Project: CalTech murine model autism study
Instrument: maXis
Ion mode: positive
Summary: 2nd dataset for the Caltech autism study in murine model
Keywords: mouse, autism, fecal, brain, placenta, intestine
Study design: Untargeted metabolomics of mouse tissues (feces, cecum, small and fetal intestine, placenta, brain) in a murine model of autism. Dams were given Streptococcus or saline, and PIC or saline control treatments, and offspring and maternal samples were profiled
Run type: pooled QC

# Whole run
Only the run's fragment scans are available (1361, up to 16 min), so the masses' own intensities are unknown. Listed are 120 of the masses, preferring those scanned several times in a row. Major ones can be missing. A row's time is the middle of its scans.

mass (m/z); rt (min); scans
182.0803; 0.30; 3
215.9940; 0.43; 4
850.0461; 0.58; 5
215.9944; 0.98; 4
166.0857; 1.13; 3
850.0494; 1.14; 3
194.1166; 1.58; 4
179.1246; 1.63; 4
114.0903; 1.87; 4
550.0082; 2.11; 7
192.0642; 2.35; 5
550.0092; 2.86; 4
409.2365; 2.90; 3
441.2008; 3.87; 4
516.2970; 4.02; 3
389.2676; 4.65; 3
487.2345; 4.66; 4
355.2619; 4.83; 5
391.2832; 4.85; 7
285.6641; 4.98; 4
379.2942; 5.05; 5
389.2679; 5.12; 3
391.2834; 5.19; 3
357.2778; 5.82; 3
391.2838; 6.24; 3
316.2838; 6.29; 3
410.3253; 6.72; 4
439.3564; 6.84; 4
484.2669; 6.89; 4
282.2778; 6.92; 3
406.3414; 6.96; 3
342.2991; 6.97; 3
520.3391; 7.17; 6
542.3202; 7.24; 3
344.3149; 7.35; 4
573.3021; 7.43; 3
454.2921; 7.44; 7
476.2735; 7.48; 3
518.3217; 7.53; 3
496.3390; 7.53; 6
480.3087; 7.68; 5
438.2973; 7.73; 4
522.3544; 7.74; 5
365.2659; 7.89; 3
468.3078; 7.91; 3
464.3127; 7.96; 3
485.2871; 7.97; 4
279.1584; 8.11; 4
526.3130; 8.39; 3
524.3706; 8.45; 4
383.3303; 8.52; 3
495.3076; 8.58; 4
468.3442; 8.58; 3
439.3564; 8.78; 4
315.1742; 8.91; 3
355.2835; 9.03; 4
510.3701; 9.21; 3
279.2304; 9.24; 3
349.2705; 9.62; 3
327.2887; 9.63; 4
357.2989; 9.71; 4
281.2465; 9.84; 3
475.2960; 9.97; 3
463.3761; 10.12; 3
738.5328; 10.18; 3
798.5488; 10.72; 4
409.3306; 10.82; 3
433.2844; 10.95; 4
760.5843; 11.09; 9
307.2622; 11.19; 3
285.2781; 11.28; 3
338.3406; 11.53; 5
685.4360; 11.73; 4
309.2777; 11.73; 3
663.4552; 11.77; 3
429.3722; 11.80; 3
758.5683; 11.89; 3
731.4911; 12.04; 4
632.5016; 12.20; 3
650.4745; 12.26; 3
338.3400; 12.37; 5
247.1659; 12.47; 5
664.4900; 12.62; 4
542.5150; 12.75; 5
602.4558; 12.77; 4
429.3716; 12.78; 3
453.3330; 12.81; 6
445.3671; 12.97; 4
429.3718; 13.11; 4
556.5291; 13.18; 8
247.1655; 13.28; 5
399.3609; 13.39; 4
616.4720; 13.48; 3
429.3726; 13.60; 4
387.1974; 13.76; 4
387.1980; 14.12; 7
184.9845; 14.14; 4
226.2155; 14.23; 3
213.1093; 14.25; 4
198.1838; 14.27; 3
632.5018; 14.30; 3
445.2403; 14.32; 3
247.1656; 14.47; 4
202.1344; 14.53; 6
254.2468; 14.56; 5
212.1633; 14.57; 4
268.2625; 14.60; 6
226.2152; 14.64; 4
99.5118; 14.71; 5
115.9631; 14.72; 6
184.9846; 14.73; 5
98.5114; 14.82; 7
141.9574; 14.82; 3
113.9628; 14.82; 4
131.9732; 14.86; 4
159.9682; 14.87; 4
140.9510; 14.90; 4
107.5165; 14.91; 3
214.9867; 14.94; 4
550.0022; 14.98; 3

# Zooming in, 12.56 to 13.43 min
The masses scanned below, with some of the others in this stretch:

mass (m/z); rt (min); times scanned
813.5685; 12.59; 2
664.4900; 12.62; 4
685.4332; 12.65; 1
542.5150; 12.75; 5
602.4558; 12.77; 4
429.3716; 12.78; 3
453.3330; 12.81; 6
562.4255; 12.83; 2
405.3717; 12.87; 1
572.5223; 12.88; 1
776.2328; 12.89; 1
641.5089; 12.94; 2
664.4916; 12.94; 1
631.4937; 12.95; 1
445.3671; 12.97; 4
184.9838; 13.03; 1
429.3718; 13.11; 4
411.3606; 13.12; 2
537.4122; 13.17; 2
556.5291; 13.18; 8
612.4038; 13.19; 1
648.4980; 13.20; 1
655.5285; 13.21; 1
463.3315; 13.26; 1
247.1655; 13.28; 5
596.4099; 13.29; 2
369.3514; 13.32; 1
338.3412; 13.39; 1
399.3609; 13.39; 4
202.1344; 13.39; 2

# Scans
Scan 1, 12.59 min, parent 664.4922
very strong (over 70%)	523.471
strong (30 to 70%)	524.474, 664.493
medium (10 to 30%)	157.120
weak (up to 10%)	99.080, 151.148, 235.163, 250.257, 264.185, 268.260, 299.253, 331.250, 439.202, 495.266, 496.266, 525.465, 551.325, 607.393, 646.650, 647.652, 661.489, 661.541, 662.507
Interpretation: Fragments: 523.471 C33H63O4+, 99.080 C6H11O+. Level 3: PE 30:0 | C35H70NO8P | [M+H]+.

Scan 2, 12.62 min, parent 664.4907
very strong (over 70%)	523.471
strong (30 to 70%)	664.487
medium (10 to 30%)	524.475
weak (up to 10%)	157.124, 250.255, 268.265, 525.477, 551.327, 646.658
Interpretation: Fragments are those of a phosphatidylethanolamine. Mass fits PE 30:0, C35H70NO8P, as [M+H]+.

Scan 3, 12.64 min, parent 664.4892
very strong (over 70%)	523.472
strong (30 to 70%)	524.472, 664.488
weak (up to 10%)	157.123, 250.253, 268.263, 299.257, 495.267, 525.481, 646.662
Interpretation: Lipid: PE 30:0 (C35H70NO8P, [M+H]+).

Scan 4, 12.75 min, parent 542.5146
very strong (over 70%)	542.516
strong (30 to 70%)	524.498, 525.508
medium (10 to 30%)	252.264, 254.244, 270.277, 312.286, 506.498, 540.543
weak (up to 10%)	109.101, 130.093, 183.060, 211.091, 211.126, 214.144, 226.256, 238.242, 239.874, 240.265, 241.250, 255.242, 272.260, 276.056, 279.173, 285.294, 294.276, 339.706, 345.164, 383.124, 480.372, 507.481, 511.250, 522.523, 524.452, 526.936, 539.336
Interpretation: Peaks explained: 312.286 C19H38NO2+, 270.277 C17H36NO+, 241.250 C16H33O+, 214.144 C11H20NO3+, 109.101 C8H13+. Composition C33H68NO4+; not identified further.

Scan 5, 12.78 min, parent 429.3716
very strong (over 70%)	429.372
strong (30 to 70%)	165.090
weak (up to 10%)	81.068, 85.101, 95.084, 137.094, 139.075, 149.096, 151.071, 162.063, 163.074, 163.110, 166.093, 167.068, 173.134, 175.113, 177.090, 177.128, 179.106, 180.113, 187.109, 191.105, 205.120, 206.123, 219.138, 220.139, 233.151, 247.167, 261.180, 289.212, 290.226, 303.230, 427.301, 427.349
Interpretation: Fragments: 205.120 C13H17O2+, 191.105 C12H15O2+, 179.106 C11H15O2+, 177.090 C11H13O2+, 165.090 C10H13O2+, 149.096 C10H13O+. Composition C29H49O2+; not identified further. (p = 0.98). Likely class: Prenol lipids.
Structure candidates for C29H48O2 [M+H]+, most likely first:
  Cc1c(C)c2c(c(C)c1O)CCC(C)(C=CCC(C)CCCC(C)CCCC(C)C)O2, p=0.26
  none of these, p=0.74

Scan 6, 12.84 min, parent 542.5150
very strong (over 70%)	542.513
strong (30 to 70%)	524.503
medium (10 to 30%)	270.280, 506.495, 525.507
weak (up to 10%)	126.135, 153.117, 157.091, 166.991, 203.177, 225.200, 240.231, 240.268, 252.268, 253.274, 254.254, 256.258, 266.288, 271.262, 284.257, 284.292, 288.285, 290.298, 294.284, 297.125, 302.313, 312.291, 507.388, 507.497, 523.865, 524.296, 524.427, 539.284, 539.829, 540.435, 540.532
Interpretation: C33H68NO4+; most likely C33H67NO4 as [M+H]+. No structure assigned. (p = 0.94)

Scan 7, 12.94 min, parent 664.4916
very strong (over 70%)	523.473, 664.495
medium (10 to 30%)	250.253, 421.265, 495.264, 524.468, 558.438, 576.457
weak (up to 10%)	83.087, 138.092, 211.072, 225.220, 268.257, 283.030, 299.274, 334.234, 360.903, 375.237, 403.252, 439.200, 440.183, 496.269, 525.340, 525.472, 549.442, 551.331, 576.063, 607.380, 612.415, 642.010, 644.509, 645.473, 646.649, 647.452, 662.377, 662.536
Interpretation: Peaks explained: 524.468 C32H62NO4+, 523.473 C33H63O4+, 250.253 C17H32N+, 225.220 C15H29O+. PE 30:0, C35H70NO8P, [M+H]+; phosphatidylethanolamine by its class-specific fragments.

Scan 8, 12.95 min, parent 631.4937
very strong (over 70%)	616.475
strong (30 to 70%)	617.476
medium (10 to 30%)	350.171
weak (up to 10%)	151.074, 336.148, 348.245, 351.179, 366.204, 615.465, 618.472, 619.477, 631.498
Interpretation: Best ion formula, uncertain: C37H68NaO6+. Another ion of the same compound would help confirm this. Some main peaks are unassigned, so the spectrum may be mixed.

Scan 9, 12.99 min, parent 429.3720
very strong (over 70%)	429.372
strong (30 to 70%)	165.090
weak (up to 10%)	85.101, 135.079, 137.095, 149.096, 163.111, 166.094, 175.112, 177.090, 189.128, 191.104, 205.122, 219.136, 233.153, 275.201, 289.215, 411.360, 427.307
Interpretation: Composition C29H49O2+; not identified further. (p = 0.99) Likely class: Prenol lipids.

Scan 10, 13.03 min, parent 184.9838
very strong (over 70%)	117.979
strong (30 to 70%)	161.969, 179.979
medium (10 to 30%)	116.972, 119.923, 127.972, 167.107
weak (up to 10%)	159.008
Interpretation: Likely inorganic or metal-containing ion. (p = 0.80)

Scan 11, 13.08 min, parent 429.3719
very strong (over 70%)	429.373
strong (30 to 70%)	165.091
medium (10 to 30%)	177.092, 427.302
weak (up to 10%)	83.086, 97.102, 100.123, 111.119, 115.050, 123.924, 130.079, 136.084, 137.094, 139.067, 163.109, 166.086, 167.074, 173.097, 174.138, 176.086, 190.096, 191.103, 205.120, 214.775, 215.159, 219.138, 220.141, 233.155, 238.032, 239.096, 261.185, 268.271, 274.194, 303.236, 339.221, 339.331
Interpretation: Composition C29H49O2+; not identified further. (p = 0.98)

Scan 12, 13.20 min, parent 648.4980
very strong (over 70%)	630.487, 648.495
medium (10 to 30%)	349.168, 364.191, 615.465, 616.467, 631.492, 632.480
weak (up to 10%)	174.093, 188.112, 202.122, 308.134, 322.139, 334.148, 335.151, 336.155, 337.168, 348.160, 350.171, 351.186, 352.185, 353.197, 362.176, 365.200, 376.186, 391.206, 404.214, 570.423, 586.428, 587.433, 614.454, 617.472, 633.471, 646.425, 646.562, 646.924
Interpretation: Best ion formula, uncertain: C42H66NO4+. (p = 0.57)

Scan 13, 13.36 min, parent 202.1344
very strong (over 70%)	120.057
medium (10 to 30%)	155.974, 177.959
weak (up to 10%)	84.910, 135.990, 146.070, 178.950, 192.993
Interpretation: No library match. Tentative formulas, best first: C12H16N3+ 0.32.

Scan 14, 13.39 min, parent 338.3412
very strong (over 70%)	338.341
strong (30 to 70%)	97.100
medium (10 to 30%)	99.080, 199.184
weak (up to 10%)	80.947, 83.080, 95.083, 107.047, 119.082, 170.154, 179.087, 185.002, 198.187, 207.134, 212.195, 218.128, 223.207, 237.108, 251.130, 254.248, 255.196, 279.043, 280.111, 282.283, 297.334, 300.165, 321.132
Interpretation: Fragments: 254.248 C16H32NO+, 170.154 C10H20NO+, 99.080 C6H11O+, 97.100 C7H13+. Best ion formula, uncertain: C22H44NO+.

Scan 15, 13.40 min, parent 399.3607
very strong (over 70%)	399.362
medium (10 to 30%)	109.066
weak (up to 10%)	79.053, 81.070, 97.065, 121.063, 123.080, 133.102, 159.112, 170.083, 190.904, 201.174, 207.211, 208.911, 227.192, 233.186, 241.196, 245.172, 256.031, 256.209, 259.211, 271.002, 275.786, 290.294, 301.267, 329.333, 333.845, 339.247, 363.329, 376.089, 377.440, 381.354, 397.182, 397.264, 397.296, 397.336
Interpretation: C28H47O+; most likely C28H46O as [M+H]+. No structure assigned.

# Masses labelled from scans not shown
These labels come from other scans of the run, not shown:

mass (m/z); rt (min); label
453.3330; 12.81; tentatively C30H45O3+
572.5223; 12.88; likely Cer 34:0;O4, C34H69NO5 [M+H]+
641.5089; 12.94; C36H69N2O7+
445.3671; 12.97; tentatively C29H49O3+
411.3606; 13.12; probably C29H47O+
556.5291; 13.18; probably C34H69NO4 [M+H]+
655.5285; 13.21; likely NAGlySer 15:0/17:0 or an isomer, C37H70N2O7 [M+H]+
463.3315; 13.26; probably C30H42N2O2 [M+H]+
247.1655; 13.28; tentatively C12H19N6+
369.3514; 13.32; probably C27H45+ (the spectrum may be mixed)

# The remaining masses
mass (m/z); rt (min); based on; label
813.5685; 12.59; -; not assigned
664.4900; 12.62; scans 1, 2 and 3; PE 30:0, C35H70NO8P [M+H]+
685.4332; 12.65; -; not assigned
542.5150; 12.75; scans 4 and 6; probably C33H67NO4 [M+H]+
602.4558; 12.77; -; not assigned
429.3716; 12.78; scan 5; C29H49O2+
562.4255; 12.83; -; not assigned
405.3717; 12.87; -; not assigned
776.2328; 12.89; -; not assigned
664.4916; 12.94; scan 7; PE 30:0, C35H70NO8P [M+H]+
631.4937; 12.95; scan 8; tentatively C37H68NaO6+ (the spectrum may be mixed)
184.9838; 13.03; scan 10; probably an inorganic or metal-containing ion
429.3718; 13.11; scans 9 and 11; C29H49O2+
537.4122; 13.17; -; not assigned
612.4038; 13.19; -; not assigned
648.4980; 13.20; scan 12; tentatively C42H66NO4+
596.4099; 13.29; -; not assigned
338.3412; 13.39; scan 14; tentatively C22H44NO+
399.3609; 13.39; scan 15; probably C28H46O [M+H]+
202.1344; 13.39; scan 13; not assigned